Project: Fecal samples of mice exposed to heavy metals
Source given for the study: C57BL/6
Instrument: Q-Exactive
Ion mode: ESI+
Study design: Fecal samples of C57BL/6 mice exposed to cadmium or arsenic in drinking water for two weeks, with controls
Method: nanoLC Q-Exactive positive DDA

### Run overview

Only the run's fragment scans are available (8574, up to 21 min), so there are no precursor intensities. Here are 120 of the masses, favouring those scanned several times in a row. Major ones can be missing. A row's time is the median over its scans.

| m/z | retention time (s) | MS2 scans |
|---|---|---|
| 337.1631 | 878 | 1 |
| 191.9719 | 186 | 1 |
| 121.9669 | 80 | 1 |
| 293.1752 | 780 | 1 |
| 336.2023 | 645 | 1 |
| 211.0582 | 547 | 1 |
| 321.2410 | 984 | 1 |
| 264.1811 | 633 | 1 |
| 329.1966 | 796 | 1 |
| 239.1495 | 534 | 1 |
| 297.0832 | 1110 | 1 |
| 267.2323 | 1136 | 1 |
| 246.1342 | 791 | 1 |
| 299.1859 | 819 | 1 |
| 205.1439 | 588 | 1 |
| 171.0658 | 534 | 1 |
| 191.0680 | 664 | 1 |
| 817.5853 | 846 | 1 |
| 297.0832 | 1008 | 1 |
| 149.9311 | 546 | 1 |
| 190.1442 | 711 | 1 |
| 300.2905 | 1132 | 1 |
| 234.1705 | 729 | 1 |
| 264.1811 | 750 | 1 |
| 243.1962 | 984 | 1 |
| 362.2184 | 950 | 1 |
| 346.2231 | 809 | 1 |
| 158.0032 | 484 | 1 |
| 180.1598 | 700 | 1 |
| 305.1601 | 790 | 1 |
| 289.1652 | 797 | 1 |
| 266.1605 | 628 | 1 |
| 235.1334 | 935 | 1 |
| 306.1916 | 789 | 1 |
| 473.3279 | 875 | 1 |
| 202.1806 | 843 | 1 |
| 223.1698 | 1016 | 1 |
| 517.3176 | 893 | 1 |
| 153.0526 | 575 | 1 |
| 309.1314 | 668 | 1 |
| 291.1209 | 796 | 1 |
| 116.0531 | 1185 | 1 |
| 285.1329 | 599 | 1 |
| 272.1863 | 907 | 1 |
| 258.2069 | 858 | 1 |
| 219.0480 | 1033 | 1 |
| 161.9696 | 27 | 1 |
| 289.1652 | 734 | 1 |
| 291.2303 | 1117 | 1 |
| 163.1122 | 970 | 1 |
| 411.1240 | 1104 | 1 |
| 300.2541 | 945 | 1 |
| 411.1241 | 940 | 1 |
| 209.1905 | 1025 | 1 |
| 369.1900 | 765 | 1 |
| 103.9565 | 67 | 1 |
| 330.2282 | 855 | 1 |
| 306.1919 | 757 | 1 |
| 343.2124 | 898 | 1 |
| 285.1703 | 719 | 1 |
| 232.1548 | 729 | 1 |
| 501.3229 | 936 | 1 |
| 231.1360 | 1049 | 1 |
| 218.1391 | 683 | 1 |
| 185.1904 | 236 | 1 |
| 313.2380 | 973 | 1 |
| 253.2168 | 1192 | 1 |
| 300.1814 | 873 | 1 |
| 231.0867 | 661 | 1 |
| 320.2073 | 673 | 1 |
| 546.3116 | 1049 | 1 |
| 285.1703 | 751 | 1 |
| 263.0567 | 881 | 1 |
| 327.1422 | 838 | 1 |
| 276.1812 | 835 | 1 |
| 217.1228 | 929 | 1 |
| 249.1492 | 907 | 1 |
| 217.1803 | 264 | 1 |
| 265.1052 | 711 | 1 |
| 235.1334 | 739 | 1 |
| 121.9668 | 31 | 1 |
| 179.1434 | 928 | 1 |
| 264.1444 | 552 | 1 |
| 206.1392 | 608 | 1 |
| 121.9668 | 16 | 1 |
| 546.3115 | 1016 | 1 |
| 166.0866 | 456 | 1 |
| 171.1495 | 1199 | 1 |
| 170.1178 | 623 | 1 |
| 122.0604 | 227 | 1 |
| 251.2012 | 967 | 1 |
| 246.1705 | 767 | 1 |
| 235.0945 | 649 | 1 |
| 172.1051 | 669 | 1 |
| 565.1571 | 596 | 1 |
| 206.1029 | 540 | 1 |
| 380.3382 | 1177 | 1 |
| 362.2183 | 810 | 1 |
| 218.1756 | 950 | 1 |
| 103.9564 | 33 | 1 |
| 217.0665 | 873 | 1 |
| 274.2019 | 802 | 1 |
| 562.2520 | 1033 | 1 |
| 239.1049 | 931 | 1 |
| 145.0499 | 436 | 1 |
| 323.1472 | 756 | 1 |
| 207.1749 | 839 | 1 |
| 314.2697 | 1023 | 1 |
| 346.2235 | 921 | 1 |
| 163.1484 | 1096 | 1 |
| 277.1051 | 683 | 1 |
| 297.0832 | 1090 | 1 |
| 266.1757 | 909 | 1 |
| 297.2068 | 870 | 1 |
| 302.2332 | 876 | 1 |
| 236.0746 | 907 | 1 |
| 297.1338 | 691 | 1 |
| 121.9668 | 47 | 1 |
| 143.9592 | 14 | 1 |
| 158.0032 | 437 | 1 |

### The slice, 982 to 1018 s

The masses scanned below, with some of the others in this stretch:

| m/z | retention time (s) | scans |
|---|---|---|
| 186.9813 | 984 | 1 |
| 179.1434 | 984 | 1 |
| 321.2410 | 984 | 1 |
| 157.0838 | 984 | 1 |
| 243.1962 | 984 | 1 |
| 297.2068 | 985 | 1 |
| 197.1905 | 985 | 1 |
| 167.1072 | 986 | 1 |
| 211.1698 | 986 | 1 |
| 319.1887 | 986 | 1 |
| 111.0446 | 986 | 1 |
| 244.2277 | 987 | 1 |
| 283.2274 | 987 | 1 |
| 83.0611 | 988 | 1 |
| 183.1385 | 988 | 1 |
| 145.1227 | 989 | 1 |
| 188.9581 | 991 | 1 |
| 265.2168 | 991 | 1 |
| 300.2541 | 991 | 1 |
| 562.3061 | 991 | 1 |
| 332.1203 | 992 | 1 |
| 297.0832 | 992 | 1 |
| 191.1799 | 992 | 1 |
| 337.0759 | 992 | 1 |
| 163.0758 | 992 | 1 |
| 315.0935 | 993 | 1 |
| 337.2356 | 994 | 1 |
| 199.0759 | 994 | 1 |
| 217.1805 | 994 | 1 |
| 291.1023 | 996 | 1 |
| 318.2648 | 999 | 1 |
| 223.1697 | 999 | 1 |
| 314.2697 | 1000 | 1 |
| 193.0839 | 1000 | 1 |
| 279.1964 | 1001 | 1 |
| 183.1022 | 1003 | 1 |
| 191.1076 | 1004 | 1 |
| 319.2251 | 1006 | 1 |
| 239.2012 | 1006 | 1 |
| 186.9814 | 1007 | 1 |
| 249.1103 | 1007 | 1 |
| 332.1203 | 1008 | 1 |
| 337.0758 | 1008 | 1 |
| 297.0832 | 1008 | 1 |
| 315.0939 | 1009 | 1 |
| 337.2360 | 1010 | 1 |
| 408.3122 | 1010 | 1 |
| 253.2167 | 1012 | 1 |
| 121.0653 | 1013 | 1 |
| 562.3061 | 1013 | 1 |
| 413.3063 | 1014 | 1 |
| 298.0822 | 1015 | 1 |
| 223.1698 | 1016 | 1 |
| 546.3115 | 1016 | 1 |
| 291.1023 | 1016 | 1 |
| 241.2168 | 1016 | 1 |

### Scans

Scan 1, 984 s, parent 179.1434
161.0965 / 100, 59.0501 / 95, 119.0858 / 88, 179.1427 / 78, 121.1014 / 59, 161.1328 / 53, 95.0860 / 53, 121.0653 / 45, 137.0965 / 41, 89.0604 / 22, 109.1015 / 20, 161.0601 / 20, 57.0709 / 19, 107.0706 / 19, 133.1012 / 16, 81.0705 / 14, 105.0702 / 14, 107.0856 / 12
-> Ion formula C12H19O+; adduct and structure open. (p = 0.91).
Peaks:
- 57.0709: C4H9+
- 59.0501: C3H7O+
- 81.0705: C6H9+ (loss of C6H10O)
- 95.0860: C7H11+ (loss of C5H8O)
- 105.0702: C8H9+ (loss of C4H10O)
- 107.0856: C8H11+ (loss of C4H8O)
- 109.1015: C8H13+ (loss of C4H6O)
- 119.0858: C9H11+ (loss of C3H8O)
- 121.0653: C8H9O+ (loss of C4H10)
- 121.1014: C9H13+ (loss of C3H6O)
- 133.1012: C10H13+ (loss of C2H6O)
- 137.0965: C9H13O+ (loss of C3H6)
- 161.1328: C12H17+ (loss of H2O)
- 179.1427: precursor

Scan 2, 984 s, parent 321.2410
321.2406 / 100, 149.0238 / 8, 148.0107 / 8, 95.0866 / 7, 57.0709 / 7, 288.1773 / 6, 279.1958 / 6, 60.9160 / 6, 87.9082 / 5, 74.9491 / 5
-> C18H34NaO3+; most likely C18H34O3 as [M+Na]+. No structure assigned.

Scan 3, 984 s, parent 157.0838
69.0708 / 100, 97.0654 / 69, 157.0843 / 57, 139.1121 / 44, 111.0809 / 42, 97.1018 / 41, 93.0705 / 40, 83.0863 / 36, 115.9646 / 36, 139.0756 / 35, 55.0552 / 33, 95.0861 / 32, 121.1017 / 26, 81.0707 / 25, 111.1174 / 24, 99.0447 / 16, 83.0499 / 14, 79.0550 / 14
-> Ion formula C6H14NaO3+; adduct and structure open. This ion alone may not settle the call.

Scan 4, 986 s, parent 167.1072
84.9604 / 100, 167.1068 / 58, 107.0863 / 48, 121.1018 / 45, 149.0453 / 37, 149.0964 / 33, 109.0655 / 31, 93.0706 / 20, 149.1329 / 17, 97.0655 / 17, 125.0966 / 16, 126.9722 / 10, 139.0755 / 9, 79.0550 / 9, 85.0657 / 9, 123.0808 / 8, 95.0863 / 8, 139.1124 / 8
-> C10H15O2+; most likely C10H14O2 as [M+H]+. No structure assigned. (p = 0.75).
Peaks:
- 79.0550: C6H7+ (loss of C4H8O2)
- 85.0657: C5H9O+ (loss of C5H6O)
- 93.0706: C7H9+ (loss of C3H6O2)
- 95.0863: C7H11+ (loss of C3H4O2)
- 97.0655: C6H9O+ (loss of C4H6O)
- 107.0863: C8H11+ (loss of C2H4O2)
- 109.0655: C7H9O+ (loss of C3H6O)
- 121.1018: C9H13+ (loss of CH2O2)
- 123.0808: C8H11O+ (loss of C2H4O)
- 125.0966: C8H13O+ (loss of C2H2O)
- 139.0755: C8H11O2+ (loss of C2H4)
- 139.1124: C9H15O+ (loss of CO)
- 149.0964: C10H13O+ (loss of H2O)
- 167.1068: precursor

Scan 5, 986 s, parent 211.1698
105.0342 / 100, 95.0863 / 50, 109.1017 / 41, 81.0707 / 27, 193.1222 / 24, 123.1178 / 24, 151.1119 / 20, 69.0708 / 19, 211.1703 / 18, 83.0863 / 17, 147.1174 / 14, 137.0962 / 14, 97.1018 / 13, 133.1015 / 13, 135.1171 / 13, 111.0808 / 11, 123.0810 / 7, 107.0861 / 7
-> C13H23O2+; most likely C13H22O2 as [M+H]+. No structure assigned. (p = 0.84).
Peaks:
- 69.0708: C5H9+
- 81.0707: C6H9+
- 83.0863: C6H11+
- 95.0863: C7H11+
- 97.1018: C7H13+
- 107.0861: C8H11+
- 109.1017: C8H13+
- 111.0808: C7H11O+
- 123.0810: C8H11O+ (loss of C5H12O)
- 123.1178: C9H15+ (loss of C4H8O2)
- 133.1015: C10H13+
- 135.1171: C10H15+ (loss of C3H8O2)
- 137.0962: C9H13O+ (loss of C4H10O)
- 147.1174: C11H15+
- 151.1119: C10H15O+ (loss of C3H8O)
- 211.1703: precursor

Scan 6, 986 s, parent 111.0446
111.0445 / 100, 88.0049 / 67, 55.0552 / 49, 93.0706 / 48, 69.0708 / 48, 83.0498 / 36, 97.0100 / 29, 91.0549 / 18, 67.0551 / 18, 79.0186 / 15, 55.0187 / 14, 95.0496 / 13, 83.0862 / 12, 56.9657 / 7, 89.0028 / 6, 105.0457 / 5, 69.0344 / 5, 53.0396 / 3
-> C6H7O2+; most likely C6H6O2 as [M+H]+. No structure assigned.

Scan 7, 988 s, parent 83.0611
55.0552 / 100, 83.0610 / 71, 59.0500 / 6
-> C4H7N2+; most likely C4H6N2 as [M+H]+. No structure assigned.

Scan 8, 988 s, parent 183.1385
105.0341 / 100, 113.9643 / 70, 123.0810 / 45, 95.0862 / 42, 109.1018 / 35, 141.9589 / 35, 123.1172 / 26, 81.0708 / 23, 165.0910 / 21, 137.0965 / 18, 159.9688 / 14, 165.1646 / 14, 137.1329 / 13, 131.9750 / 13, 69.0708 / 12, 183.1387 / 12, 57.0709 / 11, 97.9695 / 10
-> C11H19O2+; most likely C11H18O2 as [M+H]+. No structure assigned.

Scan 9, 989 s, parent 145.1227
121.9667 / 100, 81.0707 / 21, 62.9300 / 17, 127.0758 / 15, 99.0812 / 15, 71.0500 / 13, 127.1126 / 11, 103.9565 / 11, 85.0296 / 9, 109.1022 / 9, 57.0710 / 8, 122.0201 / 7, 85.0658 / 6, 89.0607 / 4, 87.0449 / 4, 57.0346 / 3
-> C8H17O2+; most likely C8H16O2 as [M+H]+. No structure assigned. Much of the strong signal is not assigned to this ion.

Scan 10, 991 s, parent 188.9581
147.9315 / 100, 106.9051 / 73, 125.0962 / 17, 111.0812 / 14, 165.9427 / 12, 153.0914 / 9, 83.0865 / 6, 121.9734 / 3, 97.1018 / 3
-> Likely inorganic or metal-containing ion. (p = 0.80)

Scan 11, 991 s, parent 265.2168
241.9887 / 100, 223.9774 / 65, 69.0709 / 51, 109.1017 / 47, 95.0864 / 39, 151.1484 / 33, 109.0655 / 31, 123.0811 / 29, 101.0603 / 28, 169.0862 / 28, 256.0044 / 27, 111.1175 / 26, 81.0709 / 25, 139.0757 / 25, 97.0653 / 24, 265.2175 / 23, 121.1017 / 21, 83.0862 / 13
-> C17H29O2+; most likely C17H28O2 as [M+H]+. No structure assigned. (p = 0.78).
Peaks:
- 69.0709: C5H9+
- 81.0709: C6H9+
- 83.0862: C6H11+
- 95.0864: C7H11+
- 97.0653: C6H9O+
- 101.0603: C5H9O2+
- 109.0655: C7H9O+
- 109.1017: C8H13+
- 111.1175: C8H15+
- 121.1017: C9H13+
- 123.0811: C8H11O+
- 139.0757: C8H11O2+
- 151.1484: C11H19+
- 265.2175: precursor

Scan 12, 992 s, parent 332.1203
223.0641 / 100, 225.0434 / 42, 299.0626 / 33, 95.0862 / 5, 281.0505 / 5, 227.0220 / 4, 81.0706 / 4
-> Likely siloxane background ion. (p = 0.95)

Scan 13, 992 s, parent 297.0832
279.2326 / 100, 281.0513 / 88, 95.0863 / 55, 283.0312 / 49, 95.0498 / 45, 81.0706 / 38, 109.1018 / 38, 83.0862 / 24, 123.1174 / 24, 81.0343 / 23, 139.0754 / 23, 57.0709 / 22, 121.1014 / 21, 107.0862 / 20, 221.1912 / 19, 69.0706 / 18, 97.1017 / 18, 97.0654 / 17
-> Low-mass fragments fit 97.0654 C6H9O+, 95.0863 C7H11+, 95.0498 C6H7O+, 83.0862 C6H11+, 81.0706 C6H9+, 81.0343 C5H5O+, 69.0706 C5H9+, 57.0709 C4H9+.

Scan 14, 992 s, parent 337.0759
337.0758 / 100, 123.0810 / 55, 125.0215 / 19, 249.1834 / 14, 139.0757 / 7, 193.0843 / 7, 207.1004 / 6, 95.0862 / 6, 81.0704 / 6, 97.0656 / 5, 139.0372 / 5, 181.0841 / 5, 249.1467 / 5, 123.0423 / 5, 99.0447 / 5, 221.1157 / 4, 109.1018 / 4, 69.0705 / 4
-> Low-mass fragments fit 109.1018 C8H13+, 99.0447 C5H7O2+, 97.0656 C6H9O+, 95.0862 C7H11+, 81.0704 C6H9+, 69.0705 C5H9+.

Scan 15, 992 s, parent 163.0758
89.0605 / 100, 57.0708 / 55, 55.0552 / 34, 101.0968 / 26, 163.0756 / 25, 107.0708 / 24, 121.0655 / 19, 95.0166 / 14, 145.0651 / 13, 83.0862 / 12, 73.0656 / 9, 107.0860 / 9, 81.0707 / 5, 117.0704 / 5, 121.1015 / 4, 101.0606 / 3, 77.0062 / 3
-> Ion formula C10H11O2+; adduct and structure open.

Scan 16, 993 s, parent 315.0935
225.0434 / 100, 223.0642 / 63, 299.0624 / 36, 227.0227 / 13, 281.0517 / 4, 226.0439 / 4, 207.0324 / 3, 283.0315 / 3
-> Likely siloxane background ion. (p = 0.95)

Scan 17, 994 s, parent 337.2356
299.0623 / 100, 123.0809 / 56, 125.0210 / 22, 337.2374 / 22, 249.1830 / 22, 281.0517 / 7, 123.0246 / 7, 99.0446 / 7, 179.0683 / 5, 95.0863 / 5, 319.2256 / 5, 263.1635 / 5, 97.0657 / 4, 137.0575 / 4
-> Likely siloxane background ion. (p = 0.95)

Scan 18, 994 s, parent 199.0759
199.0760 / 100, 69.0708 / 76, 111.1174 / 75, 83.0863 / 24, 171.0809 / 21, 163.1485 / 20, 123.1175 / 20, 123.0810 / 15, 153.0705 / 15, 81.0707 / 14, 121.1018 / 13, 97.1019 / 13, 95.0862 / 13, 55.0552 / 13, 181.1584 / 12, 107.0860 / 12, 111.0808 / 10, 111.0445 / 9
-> Best ion formula, uncertain: C13H11O2+.

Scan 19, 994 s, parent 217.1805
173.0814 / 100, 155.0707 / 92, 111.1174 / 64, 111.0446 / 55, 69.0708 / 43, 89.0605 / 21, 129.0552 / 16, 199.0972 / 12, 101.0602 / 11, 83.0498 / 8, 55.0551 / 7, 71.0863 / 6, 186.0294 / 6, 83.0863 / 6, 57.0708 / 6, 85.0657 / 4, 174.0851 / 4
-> C12H25O3+; most likely C12H24O3 as [M+H]+. No structure assigned.

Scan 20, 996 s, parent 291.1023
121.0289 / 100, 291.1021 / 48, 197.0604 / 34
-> C19H15O3+; most likely C19H14O3 as [M+H]+. No structure assigned. (p = 0.82).
Possible structures for C19H14O3 [M+H]+ (probability):
- (4-hydroxyphenyl)-(4-hydroxy-3-phenylphenyl)methanone, O=C(c1ccc(O)cc1)c1ccc(O)c(-c2ccccc2)c1: 15%
- (3-hydroxyphenyl)-(4-hydroxy-3-phenylphenyl)methanone, O=C(c1cccc(O)c1)c1ccc(O)c(-c2ccccc2)c1: 5%
- (4-hydroxyphenyl)-[4-(4-hydroxyphenyl)phenyl]methanone, O=C(c1ccc(O)cc1)c1ccc(-c2ccc(O)cc2)cc1: 4%
- something else: 76%
Peaks:
- 121.0289: C7H5O2+
- 197.0604: C13H9O2+ (loss of C6H6O)
- 291.1021: precursor

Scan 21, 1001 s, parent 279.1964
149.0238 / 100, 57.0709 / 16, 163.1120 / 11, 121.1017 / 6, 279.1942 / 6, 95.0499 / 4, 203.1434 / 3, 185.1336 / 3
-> Ion formula C17H27O3+; adduct and structure open.

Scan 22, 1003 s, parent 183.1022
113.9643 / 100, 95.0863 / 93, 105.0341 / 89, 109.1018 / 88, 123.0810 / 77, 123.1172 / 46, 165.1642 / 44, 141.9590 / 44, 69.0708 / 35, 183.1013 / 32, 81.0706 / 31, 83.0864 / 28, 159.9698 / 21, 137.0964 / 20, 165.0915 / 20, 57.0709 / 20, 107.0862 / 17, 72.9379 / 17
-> C10H15O3+; most likely C10H14O3 as [M+H]+. No structure assigned. (p = 0.96).
Peaks:
- 57.0709: C4H9+
- 69.0708: C5H9+
- 81.0706: C6H9+
- 83.0864: C6H11+
- 95.0863: C7H11+ (loss of C3H4O3)
- 105.0341: C7H5O+
- 107.0862: C8H11+ (loss of C2H4O3)
- 109.1018: C8H13+ (loss of C2H2O3)
- 123.0810: C8H11O+ (loss of C2H4O2)
- 137.0964: C9H13O+ (loss of CH2O2)
- 165.0915: C10H13O2+ (loss of H2O)
- 183.1013: precursor

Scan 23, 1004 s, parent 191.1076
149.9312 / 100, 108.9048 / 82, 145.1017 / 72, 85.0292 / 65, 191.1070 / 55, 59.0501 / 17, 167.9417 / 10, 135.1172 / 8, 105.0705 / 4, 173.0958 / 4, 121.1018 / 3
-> Ion formula C12H15O2+; adduct and structure open.

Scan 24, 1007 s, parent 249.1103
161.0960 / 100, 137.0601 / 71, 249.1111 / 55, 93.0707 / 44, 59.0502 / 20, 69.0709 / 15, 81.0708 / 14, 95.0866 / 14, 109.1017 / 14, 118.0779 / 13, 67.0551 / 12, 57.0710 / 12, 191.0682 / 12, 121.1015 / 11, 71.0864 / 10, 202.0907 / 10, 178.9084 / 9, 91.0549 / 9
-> Best ion formula, uncertain: C12H18NaO4+. (p = 0.72).
Peaks:
- 57.0710: C4H9+
- 59.0502: C3H7O+
- 67.0551: C5H7+
- 69.0709: C5H9+
- 71.0864: C5H11+
- 81.0708: C6H9+
- 91.0549: C7H7+
- 93.0707: C7H9+
- 95.0866: C7H11+
- 109.1017: C8H13+
- 118.0779: C9H10+•
- 121.1015: C9H13+
- 137.0601: C8H9O2+
- 191.0682: C9H12NaO3+ (loss of C3H6O)
- 249.1111: precursor

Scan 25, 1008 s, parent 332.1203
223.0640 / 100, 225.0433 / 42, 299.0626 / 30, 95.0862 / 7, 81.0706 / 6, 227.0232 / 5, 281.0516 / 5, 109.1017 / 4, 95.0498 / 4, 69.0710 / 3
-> Likely siloxane background ion. (p = 0.95)

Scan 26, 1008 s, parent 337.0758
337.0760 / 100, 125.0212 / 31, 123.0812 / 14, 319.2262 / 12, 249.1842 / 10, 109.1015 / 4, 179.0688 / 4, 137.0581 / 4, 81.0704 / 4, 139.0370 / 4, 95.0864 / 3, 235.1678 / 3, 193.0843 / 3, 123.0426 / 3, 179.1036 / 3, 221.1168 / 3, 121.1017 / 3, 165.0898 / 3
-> Low-mass fragments fit 123.0812 C8H11O+, 121.1017 C9H13+, 109.1015 C8H13+, 95.0864 C7H11+, 81.0704 C6H9+.

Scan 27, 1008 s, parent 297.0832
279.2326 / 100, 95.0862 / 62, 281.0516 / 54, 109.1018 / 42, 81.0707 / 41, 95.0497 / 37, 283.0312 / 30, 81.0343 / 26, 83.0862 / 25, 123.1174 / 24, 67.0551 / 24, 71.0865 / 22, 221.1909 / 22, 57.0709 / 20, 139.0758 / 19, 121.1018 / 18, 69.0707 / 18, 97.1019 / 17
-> Low-mass fragments fit 95.0862 C7H11+, 95.0497 C6H7O+, 83.0862 C6H11+, 81.0707 C6H9+, 81.0343 C5H5O+, 71.0865 C5H11+, 69.0707 C5H9+, 67.0551 C5H7+, 57.0709 C4H9+.

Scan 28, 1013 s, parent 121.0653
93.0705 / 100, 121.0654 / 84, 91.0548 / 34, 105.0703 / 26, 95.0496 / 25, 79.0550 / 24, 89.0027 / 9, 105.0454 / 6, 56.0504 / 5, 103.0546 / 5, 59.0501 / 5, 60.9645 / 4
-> Ion formula C8H9O+; adduct and structure open. (p = 1.00). Likely class: Benzene and substituted derivatives.
Peaks:
- 79.0550: C6H7+ (loss of C2H2O)
- 91.0548: C7H7+ (loss of CH2O)
- 93.0705: C7H9+ (loss of CO)
- 95.0496: C6H7O+ (loss of C2H2)
- 103.0546: C8H7+ (loss of H2O)
- 121.0654: precursor

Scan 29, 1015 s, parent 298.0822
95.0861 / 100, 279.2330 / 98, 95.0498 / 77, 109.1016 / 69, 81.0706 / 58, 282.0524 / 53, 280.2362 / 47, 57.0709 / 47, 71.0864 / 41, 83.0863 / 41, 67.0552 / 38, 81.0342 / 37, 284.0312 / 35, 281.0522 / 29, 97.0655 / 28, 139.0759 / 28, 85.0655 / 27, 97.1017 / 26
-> Low-mass fragments fit 97.1017 C7H13+, 97.0655 C6H9O+, 95.0861 C7H11+, 95.0498 C6H7O+, 85.0655 C5H9O+, 83.0863 C6H11+, 81.0706 C6H9+, 81.0342 C5H5O+, 71.0864 C5H11+, 67.0552 C5H7+, 57.0709 C4H9+.

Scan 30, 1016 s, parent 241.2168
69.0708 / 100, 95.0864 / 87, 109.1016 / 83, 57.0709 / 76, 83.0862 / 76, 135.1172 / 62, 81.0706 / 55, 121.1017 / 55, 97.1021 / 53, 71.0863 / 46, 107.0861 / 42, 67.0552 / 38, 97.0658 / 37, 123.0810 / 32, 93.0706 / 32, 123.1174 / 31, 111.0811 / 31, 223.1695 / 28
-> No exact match. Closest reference: FA 14:1 ([M+H]+ 227.2006), shifted by +14.0157 (+CH2). 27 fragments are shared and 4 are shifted. That gives C15H28O2 ([M+H]+). Likely change: one more CH2 (methylated form or homolog). The link is tentative.
Peaks:
- 57.0709: C4H9+
- 67.0552: C5H7+
- 69.0708: C5H9+
- 71.0863: C5H11+
- 81.0706: C6H9+
- 83.0862: C6H11+
- 93.0706: C7H9+
- 95.0864: C7H11+
- 97.0658: C6H9O+
- 97.1021: C7H13+
- 107.0861: C8H11+
- 109.1016: C8H13+
- 111.0811: C7H11O+
- 121.1017: C9H13+
- 123.1174: C9H15+

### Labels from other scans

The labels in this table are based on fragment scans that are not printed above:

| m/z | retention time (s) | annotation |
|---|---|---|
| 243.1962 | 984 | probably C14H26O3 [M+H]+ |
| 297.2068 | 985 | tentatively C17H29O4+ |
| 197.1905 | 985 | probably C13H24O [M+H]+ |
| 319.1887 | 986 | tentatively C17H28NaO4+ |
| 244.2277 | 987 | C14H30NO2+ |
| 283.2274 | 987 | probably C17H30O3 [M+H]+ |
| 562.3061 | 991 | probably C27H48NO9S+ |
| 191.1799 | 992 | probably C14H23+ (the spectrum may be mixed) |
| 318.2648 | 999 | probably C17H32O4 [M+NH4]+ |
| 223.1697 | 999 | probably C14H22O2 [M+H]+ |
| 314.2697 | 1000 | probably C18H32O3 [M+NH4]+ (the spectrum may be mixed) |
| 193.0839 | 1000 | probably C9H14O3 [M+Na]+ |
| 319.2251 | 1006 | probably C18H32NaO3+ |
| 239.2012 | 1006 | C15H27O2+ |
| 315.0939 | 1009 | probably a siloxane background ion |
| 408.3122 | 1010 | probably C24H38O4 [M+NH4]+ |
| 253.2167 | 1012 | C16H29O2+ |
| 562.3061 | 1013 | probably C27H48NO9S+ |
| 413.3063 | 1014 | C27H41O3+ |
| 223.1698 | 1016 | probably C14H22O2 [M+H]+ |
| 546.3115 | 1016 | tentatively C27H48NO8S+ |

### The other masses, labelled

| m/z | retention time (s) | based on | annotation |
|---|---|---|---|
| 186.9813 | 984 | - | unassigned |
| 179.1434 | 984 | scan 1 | C12H19O+ |
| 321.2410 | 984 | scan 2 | probably C18H34O3 [M+Na]+ |
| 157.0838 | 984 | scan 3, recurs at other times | probably C6H14NaO3+ (perhaps background, or a peak's tail) |
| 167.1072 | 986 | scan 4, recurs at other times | probably C10H14O2 [M+H]+ (perhaps background, or a peak's tail) |
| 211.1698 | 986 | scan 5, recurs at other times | probably C13H22O2 [M+H]+ (perhaps background, or a peak's tail) |
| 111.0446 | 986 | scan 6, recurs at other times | probably C6H6O2 [M+H]+ (perhaps background, or a peak's tail) |
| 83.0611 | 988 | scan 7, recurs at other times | probably C4H6N2 [M+H]+ (perhaps background, or a peak's tail) |
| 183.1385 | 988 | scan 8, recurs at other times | probably C11H18O2 [M+H]+ (perhaps background, or a peak's tail) |
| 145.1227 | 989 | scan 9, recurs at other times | probably C8H16O2 [M+H]+ (the spectrum may be mixed) (perhaps background, or a peak's tail) |
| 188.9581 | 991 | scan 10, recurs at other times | probably an inorganic or metal-containing ion (perhaps background, or a peak's tail) |
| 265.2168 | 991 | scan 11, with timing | probably [M+H-H2O]+ of the molecule that gives 283.2274 (C17H30O3) |
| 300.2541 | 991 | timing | probably [M+NH4]+ of the molecule that gives 283.2274 (C17H30O3) |
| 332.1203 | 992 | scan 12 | probably a siloxane background ion |
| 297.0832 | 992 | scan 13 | unassigned |
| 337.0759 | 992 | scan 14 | unassigned |
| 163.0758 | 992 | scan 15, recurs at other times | probably C10H11O2+ (perhaps background, or a peak's tail) |
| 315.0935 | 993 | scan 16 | probably a siloxane background ion |
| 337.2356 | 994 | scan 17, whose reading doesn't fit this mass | unassigned |
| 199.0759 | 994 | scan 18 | tentatively C13H11O2+ |
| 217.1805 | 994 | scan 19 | probably C12H24O3 [M+H]+ |
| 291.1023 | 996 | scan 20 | probably C19H14O3 [M+H]+ |
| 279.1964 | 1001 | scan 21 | probably C17H27O3+ |
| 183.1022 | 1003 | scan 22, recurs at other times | probably C10H14O3 [M+H]+ (perhaps background, or a peak's tail) |
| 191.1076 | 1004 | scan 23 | probably C12H15O2+ |
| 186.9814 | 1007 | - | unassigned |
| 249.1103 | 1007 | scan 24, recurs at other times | tentatively C12H18NaO4+ (perhaps background, or a peak's tail) |
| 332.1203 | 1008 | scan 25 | probably a siloxane background ion |
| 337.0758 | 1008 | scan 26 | unassigned |
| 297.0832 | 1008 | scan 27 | unassigned |
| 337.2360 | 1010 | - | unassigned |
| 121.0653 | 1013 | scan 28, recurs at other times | C8H9O+ (perhaps background, or a peak's tail) |
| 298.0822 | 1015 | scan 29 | unassigned |
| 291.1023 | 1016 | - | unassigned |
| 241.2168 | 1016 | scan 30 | probably C15H28O2 [M+H]+ |

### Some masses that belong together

- At 987 s, 3 masses probably come from one molecule, C17H30O3: 283.2274 [M+H]+, 300.2541 [M+NH4]+ and 265.2168 [M+H-H2O]+.